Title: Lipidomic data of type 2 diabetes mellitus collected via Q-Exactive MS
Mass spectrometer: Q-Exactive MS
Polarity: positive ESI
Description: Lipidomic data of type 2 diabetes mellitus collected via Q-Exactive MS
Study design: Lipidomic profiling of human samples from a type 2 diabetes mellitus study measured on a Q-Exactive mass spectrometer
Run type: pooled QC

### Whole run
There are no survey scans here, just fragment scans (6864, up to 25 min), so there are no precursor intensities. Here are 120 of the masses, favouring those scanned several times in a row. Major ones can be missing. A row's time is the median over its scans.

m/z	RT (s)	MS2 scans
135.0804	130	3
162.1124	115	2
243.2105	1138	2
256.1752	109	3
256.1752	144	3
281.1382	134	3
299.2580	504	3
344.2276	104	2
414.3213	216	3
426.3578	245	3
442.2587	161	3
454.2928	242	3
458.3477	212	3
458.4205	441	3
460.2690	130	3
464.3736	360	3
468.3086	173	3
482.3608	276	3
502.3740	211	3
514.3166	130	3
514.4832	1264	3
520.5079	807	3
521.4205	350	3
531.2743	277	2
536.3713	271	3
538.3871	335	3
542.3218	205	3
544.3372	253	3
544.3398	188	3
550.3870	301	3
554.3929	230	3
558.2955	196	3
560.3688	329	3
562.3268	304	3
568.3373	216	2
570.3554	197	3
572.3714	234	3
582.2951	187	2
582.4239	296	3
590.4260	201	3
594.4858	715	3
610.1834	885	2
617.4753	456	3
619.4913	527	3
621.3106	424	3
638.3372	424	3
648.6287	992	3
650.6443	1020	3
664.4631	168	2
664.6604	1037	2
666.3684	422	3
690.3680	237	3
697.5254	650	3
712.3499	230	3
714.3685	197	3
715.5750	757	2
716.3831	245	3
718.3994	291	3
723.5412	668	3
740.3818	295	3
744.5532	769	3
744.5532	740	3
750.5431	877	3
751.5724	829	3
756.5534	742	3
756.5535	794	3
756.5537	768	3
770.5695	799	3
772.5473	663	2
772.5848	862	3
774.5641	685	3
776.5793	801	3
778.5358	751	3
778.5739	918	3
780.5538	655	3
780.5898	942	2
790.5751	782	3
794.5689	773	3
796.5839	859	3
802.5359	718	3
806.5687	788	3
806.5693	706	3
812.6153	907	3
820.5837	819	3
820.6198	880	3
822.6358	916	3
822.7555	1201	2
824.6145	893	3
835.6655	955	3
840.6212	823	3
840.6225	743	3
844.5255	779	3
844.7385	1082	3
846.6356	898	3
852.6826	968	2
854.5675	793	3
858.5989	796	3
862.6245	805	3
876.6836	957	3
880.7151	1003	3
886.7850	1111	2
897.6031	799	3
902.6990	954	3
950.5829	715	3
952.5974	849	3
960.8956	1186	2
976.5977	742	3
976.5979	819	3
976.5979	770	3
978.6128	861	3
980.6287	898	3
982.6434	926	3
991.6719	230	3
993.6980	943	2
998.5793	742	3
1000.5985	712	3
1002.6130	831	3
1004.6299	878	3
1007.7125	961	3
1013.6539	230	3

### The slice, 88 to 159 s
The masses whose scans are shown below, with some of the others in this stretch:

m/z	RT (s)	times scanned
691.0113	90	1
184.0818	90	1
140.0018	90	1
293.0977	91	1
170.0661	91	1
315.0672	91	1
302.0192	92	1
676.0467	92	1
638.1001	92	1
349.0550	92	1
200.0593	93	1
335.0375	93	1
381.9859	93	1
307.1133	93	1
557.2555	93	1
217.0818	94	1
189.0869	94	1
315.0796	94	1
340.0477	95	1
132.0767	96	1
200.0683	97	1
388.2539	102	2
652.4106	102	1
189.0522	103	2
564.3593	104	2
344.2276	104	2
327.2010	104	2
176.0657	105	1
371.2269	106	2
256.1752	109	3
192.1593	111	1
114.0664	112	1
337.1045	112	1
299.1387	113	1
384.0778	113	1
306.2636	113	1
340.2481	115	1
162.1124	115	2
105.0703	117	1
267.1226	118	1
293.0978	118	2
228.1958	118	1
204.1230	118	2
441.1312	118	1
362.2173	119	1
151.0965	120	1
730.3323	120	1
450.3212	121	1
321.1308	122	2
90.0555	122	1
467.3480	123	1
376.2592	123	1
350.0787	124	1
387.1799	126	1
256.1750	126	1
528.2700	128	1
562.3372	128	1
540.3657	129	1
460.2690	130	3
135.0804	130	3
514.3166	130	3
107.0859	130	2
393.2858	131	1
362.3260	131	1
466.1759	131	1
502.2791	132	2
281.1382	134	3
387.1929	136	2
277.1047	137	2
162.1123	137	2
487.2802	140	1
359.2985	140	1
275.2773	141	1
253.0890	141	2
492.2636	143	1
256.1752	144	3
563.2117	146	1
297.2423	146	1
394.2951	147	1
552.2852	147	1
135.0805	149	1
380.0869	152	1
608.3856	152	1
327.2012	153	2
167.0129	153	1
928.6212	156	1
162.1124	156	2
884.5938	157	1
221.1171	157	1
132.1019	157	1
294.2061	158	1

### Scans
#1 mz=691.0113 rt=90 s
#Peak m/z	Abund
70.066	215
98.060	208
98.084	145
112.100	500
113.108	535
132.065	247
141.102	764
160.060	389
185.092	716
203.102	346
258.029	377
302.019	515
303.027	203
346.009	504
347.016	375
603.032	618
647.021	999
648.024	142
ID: The ion at 346.009 would be the monomer if this is a proton-bound dimer. Fragments with one fitting formula: 132.065 C5H10NO3+, 113.108 C6H13N2+, 98.060 C5H8NO+, 70.066 C4H8N+. Often a marker: 70.066 (proline immonium); isomers are possible.

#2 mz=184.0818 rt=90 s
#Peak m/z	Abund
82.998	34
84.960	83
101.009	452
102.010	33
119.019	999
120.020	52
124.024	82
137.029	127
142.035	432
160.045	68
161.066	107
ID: Reads as magnesium adduct ion (MgC7H14NO3+). Estimated probability 0.67.

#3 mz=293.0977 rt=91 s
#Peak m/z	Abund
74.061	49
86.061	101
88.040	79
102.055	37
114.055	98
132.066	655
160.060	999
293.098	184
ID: Neutral formula C10H16N2O8 ([M+H]+); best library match EDTA, SMILES O=C(O)CN(CCN(CC(=O)O)CC(=O)O)CC(=O)O. Regioisomers cannot be ruled out by MS2. Compound class: Organic acids and derivatives > Carboxylic acids and derivatives.
Peaks: 74.061 C3H8NO+ | 86.061 C4H8NO+ | 88.040 C3H6NO2+ | 102.055 C4H8NO2+ | 114.055 C5H8NO2+ | 132.066 C5H10NO3+ | 160.060 C6H10NO4+ (*CCN(CC(=O)O)CC(=O)O) | 293.098 precursor

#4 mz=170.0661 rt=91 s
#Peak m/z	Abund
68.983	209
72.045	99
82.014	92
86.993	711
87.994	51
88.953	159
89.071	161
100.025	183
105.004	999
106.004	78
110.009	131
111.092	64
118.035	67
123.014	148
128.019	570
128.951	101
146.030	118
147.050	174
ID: Reads as magnesium adduct ion (MgC6H12NO3+). Estimated probability 0.86.

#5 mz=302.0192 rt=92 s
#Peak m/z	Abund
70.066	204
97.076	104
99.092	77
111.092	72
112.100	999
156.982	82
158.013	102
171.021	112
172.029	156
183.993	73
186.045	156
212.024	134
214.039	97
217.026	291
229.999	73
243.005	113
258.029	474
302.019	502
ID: Reads as iron adduct ion (FeC9H14N2O6+). Estimated probability 0.76.

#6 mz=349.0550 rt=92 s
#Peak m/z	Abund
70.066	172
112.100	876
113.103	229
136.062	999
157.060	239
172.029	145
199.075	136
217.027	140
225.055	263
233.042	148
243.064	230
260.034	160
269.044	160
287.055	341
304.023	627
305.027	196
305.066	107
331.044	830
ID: Precursor loses H2O to 331.044, CO2 to 305.066. Fragments with one fitting formula: 70.066 C4H8N+. Often a marker: 70.066 (proline immonium); isomers are possible.

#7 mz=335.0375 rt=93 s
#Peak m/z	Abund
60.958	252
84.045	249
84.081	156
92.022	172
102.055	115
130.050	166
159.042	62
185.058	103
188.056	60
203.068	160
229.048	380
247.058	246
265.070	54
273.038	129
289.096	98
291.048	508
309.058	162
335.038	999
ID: Precursor loses CO2 to 291.048. Fragments with one fitting formula: 130.050 C5H8NO3+, 102.055 C4H8NO2+, 84.081 C5H10N+, 84.045 C4H6NO+. Often a marker: 84.081 (lysine or pipecolate immonium), 84.045 (glutamate or glutamine fragment); isomers are possible.

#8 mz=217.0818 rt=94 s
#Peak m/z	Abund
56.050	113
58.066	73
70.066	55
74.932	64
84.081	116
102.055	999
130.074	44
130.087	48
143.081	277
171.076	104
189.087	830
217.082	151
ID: C8H13N2O5+; most likely C8H12N2O5 as [M+H]+. No structure assigned. Estimated probability 0.87. Likely class: Carboxylic acids and derivatives.
Possible structures (probability): 2-[4-(carboxymethyl)-3-oxopiperazin-1-yl]acetic acid, O=C(O)CN1CCN(CC(=O)O)C(=O)C1 as [M+H]+, p=0.19 | Ethylenediaminetriacetic acid, O=C(O)CNCCN(CC(=O)O)CC(=O)O as [M+H-H2O]+, p=0.13 | CC(C(=O)O)N1CC(C(=O)O)NCC1=O as [M+H]+ (in silico), p=0.03 | other, p=0.65
Peaks: 56.050 C3H6N+ | 58.066 C3H8N+ | 70.066 C4H8N+ | 84.081 C5H10N+ | 102.055 C4H8NO2+ | 130.087 C6H12NO2+ | 143.081 C6H11N2O2+ | 189.087 C7H13N2O4+ | 217.082 precursor

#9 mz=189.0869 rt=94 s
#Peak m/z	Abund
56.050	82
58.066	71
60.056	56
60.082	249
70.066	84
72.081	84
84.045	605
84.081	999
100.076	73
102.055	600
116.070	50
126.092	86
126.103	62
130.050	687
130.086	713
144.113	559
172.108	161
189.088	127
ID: C7H13N2O4+; most likely C7H12N2O4 as [M+H]+. No structure assigned. Estimated probability 0.90. Likely class: Carboxylic acids and derivatives.
Possible structures for C7H12N2O4 [M+H]+ (probability): Aceglutamide, CC(=O)NC(CCC(N)=O)C(=O)O, p=0.08 | 2-(methyliminomethylamino)pentanedioic acid, CN=CNC(CCC(=O)O)C(=O)O, p=0.03 | other, p=0.89
Peaks: 56.050 C3H6N+ | 58.066 C3H8N+ | 60.082 C3H10N+ | 70.066 C4H8N+ | 72.081 C4H10N+ | 84.045 C4H6NO+ | 84.081 C5H10N+ | 100.076 C5H10NO+ | 102.055 C4H8NO2+ | 116.070 C5H10NO2+ | 130.050 C5H8NO3+ | 130.086 C6H12NO2+ | 189.088 precursor

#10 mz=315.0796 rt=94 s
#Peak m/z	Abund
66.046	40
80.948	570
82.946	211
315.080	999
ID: Appears at about the same time as scan 3, and together they fit one molecule, C10H16N2O8, as [M+H]+ there and [M+Na]+ here. So this ion is probably C10H16N2NaO8+.

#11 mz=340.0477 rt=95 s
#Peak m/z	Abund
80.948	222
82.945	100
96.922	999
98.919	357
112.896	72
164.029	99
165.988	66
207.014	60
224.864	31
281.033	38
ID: Likely inorganic or metal-containing ion. Estimated probability 0.65.

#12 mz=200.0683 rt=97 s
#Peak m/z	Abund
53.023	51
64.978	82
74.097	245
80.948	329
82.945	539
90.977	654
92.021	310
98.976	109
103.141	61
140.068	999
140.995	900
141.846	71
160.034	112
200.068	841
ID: The ion is C7H15KNO3+. Another ion of the same compound would help confirm this.

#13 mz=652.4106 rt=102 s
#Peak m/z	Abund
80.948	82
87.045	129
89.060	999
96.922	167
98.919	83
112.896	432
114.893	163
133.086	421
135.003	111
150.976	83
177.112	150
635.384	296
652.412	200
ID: [M+NH4]+ of C28H58O15, probably HO-PEG14-OH, OCCOCCOCCOCCOCCOCCOCCOCCOCCOCCOCCOCCOCCOCCO. Estimated probability 0.82. Likely class: Organooxygen compounds.
Possible structures for C28H58O15 [M+NH4]+ (probability): HO-PEG14-OH, OCCOCCOCCOCCOCCOCCOCCOCCOCCOCCOCCOCCOCCOCCO, p=0.82 | other, p=0.18
Peaks: 87.045 C4H7O2+ | 89.060 C4H9O2+ (*CCOCCO) | 133.086 C6H13O3+ (*CCOCCOCCO) | 652.412 precursor

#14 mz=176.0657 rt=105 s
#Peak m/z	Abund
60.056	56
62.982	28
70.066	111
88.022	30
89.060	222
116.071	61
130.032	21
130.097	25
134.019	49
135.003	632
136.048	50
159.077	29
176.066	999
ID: Unassigned.

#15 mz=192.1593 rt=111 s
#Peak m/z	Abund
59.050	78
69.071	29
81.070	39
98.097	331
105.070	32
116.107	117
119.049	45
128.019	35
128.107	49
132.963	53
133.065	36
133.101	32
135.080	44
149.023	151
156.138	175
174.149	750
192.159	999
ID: [M+H]+ of C9H21NO3, probably Triisopropanolamine, CC(O)CN(CC(C)O)CC(C)O. Estimated probability 0.84. Likely class: Organonitrogen compounds.
Possible structures for C9H21NO3 [M+H]+ (probability): Triisopropanolamine, CC(O)CN(CC(C)O)CC(C)O, p=0.84 | other, p=0.16
Peaks: 59.050 C3H7O+ | 81.070 C6H9+ | 98.097 C6H12N+ | 105.070 C8H9+ | 116.107 C6H14NO+ | 128.107 C7H14NO+ | 156.138 C9H18NO+ | 174.149 C9H20NO2+ | 192.159 precursor

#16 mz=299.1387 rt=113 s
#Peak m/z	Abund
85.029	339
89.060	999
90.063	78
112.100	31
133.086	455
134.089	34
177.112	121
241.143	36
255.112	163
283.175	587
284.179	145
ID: Tentative composition C17H19N2O3+. A better scan would help confirm this. Estimated probability 0.72.
Peaks: 85.029 C4H5O2+

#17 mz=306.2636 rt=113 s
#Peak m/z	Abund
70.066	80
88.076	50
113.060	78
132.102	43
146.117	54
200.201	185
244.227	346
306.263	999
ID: The ion is C16H36NO4+. Estimated probability 0.99.
Peaks: 70.066 C4H8N+ | 88.076 C4H10NO+ | 113.060 C6H9O2+ | 132.102 C6H14NO2+ | 146.117 C7H16NO2+ | 200.201 C12H26NO+ | 306.263 precursor

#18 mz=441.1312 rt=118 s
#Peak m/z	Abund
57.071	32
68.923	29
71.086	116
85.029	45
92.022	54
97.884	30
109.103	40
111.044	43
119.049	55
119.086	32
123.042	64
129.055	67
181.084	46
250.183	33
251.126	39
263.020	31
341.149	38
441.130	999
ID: Fragments with one fitting formula: 129.055 C6H9O3+, 119.086 C9H11+, 119.049 C8H7O+, 111.044 C6H7O2+, 85.029 C4H5O2+, 71.086 C5H11+.

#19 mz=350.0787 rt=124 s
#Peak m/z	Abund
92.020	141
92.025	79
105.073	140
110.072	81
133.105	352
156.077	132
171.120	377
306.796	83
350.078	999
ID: The ion is C18H17KNO4+. Another ion of the same compound would help confirm this.

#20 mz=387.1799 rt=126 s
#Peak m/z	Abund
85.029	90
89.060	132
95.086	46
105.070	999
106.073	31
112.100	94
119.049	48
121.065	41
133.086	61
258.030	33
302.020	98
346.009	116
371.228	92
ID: C22H27O6+; most likely C22H26O6 as [M+H]+. No structure assigned. Estimated probability 0.84.
Possible structures for C22H26O6 [M+H]+ (probability): Cc1ccc(C2OC3COC(c4ccc(C)cc4)OC3C(C(O)CO)O2)cc1, p=0.45 | CC1(c2ccccc2)OC2COC(C)(c3ccccc3)OC2C(C(O)CO)O1, p=0.06 | Cc1ccc(COC2OC3COC(c4ccc(C)cc4)OC3C(O)C2O)cc1, p=0.06 | Cc1ccc(C2OCC(C3OC(c4ccc(C)cc4)OC3C(O)CO)O2)cc1, p=0.05 | Tofogliflozin, CCc1ccc(Cc2ccc3c(c2)C2(OC3)OC(CO)C(O)C(O)C2O)cc1, p=0.04 | other, p=0.34
Peaks: 85.029 C4H5O2+ | 95.086 C7H11+ | 105.070 C8H9+ | 119.049 C8H7O+ | 121.065 C8H9O+

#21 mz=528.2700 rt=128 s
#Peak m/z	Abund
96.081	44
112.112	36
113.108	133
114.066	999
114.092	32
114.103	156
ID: Fragments with one fitting formula: 114.103 C5H12N3+, 114.066 C4H8N3O+, 113.108 C6H13N2+. Formula candidates: C28H38N3O7+ 0.50.

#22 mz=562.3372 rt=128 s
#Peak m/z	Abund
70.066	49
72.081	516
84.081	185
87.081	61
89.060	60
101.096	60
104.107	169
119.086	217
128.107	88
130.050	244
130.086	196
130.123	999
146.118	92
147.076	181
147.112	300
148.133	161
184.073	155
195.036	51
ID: Fragments with one fitting formula: 147.076 C5H11N2O3+, 146.118 C7H16NO2+, 130.123 C7H16NO+, 130.050 C5H8NO3+, 128.107 C7H14NO+, 119.086 C9H11+, 104.107 C5H14NO+, 101.096 C6H13O+, 89.060 C4H9O2+, 87.081 C5H11O+, 84.081 C5H10N+, 72.081 C4H10N+. Often a marker: 104.107 (choline), 84.081 (lysine or pipecolate immonium); isomers are possible.

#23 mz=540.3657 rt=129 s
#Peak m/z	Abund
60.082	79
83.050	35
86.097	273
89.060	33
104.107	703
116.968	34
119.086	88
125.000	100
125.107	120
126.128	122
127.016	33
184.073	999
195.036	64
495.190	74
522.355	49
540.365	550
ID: C26H55NO8P+; most likely C26H54NO8P as [M+H]+. No structure assigned. Estimated probability 0.92. Likely class: Glycerophospholipids.
Peaks: 60.082 C3H10N+ | 86.097 C5H12N+ | 104.107 C5H14NO+ | 119.086 C9H11+ | 125.000 C2H6O4P+ | 126.128 C8H16N+ | 184.073 C5H15NO4P+ | 540.365 precursor

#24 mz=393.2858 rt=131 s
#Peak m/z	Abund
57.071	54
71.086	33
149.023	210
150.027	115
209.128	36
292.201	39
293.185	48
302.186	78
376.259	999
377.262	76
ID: Tentative composition C21H37N4O3+.

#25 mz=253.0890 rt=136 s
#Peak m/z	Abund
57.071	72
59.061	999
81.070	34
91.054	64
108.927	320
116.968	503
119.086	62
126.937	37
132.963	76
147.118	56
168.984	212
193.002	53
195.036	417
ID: Fragments with one fitting formula: 147.118 C11H15+, 119.086 C9H11+, 91.054 C7H7+.

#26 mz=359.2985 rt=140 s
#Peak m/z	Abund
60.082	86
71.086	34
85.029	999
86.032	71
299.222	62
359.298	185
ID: The ion is C20H40NO4+. Estimated probability 0.97. Likely class: Fatty Acyls. What was isolated is the M+1 isotope of that ion.

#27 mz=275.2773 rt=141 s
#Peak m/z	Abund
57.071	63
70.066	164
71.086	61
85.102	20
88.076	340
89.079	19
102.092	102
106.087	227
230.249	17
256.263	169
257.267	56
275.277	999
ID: Fragments with one fitting formula: 71.086 C5H11+, 70.066 C4H8N+. Often a marker: 70.066 (proline immonium); isomers are possible.

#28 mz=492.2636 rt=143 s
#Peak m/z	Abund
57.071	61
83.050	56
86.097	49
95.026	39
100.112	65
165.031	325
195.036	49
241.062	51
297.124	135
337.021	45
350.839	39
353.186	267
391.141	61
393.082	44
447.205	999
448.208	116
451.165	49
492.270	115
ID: Fragments with one fitting formula: 100.112 C6H14N+, 83.050 C5H7O+.

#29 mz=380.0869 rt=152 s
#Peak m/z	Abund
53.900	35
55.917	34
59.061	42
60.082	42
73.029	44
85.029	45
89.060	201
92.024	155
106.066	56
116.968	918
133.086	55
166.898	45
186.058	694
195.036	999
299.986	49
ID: Fragments with one fitting formula: 106.066 C7H8N+, 89.060 C4H9O2+. Often a marker: 89.060 (polyethylene glycol unit); isomers are possible.

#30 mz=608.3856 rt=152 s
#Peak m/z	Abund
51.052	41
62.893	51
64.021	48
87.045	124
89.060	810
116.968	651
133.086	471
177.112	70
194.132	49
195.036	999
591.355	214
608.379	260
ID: Tentative composition C26H58NO14+.

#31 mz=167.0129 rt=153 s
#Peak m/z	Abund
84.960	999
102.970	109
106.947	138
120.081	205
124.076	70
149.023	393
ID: Likely inorganic or metal-containing ion. Estimated probability 0.80.

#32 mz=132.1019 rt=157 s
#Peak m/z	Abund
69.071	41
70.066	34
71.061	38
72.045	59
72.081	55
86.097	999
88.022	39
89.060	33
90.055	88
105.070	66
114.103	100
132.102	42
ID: [M+H]+ of C6H13NO2; a weak lead is Leucine, CC(C)CC(N)C(=O)O or something close to it. Estimated probability 0.52. Likely class: Carboxylic acids and derivatives.
Possible structures for C6H13NO2 [M+H]+ (probability): Leucine, CC(C)CC(N)C(=O)O, p=0.38 | Isoleucine, CCC(C)C(N)C(=O)O, p=0.09 | other, p=0.53
Peaks: 69.071 C5H9+ | 72.045 C3H6NO+ | 72.081 C4H10N+ | 86.097 C5H12N+ | 90.055 C3H8NO2+ | 132.102 precursor

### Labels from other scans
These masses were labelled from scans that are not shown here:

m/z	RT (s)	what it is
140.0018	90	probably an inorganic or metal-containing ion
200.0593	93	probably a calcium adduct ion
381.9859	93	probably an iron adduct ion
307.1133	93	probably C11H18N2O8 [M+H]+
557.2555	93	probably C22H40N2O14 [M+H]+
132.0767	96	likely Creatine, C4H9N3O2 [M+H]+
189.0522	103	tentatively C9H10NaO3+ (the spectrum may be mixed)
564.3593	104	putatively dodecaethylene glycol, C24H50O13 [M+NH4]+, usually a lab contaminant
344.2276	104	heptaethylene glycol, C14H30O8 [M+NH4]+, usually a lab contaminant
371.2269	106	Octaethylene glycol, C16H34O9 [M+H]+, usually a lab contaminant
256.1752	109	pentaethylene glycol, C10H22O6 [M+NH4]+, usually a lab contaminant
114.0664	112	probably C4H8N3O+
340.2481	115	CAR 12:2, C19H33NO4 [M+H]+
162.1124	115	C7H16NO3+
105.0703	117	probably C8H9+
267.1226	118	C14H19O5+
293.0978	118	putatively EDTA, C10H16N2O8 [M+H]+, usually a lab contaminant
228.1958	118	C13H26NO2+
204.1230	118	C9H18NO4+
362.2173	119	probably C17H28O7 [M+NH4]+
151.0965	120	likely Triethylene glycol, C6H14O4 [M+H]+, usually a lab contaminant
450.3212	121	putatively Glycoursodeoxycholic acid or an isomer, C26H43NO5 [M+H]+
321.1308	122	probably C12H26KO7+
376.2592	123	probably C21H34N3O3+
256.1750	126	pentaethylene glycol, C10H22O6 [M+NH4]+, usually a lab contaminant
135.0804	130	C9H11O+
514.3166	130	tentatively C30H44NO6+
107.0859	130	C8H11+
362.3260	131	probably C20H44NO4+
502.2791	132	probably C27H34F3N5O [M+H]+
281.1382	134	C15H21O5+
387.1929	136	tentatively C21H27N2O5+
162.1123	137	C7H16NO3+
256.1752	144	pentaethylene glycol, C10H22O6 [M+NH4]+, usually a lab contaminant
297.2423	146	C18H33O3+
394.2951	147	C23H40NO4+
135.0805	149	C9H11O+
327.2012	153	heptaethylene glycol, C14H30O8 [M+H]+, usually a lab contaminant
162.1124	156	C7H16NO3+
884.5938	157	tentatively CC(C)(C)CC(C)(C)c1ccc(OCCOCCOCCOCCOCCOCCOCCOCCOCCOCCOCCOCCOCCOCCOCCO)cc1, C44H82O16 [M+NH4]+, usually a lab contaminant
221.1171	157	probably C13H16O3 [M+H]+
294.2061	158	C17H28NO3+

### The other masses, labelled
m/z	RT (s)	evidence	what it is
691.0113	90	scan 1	no label
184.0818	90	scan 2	probably a magnesium adduct ion
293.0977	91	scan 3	putatively EDTA, C10H16N2O8 [M+H]+, usually a lab contaminant
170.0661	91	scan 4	probably a magnesium adduct ion
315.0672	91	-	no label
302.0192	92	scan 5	probably an iron adduct ion
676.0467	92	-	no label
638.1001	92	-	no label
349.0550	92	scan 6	no label
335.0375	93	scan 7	no label
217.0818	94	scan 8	probably C8H12N2O5 [M+H]+
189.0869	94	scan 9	probably C7H12N2O4 [M+H]+
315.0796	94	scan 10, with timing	probably [M+Na]+ of the molecule that gives 293.0977 (putatively EDTA), usually a lab contaminant
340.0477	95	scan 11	probably an inorganic or metal-containing ion
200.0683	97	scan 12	probably C7H15KNO3+
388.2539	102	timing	probably [M+NH4]+ of the molecule that gives 371.2269 (Octaethylene glycol), usually a lab contaminant
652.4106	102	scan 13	likely HO-PEG14-OH, C28H58O15 [M+NH4]+, usually a lab contaminant
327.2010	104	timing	probably [M+H]+ of the molecule that gives 344.2276 (heptaethylene glycol), usually a lab contaminant
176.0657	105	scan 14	no label
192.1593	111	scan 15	likely Triisopropanolamine, C9H21NO3 [M+H]+, usually a lab contaminant
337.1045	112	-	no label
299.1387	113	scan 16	tentatively C17H19N2O3+
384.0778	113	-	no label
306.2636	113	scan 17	C16H36NO4+
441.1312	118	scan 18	no label
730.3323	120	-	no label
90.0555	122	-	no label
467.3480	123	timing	probably [M+NH4]+ of the molecule that gives 450.3212 (putatively Glycoursodeoxycholic acid or an isomer)
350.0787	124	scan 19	probably C18H17KNO4+
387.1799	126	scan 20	probably C22H26O6 [M+H]+
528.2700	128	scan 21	no label
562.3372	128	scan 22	no label
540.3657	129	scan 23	probably C26H54NO8P [M+H]+
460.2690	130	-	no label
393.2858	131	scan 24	tentatively C21H37N4O3+
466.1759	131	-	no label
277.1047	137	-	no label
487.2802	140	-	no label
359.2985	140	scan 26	perhaps an isotope peak of C20H40NO4+
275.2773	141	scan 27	no label
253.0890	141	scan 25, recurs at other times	no label (perhaps background, or a peak's tail)
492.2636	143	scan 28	no label
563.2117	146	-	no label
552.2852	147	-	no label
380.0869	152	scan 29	no label
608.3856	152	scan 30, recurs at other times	tentatively C26H58NO14+ (perhaps background, or a peak's tail)
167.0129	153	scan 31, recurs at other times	probably an inorganic or metal-containing ion (perhaps background, or a peak's tail)
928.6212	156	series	probably a PEG-type polymer or detergent, in a series 44.026 Da apart in neutral mass
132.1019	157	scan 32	tentatively Leucine or an isomer, C6H13NO2 [M+H]+

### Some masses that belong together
- At 91 s, 2 masses probably come from one molecule, putatively EDTA (C10H16N2O8), usually a lab contaminant: 293.0977 [M+H]+ and 315.0796 [M+Na]+.
- At 104 s, 2 masses probably come from one molecule, heptaethylene glycol (C14H30O8), usually a lab contaminant: 344.2276 [M+NH4]+ and 327.2010 [M+H]+.
- At 106 s, 2 masses probably come from one molecule, Octaethylene glycol (C16H34O9), usually a lab contaminant: 371.2269 [M+H]+ and 388.2539 [M+NH4]+.
- At 121 s, 2 masses probably come from one molecule, putatively Glycoursodeoxycholic acid or an isomer (C26H43NO5): 450.3212 [M+H]+ and 467.3480 [M+NH4]+.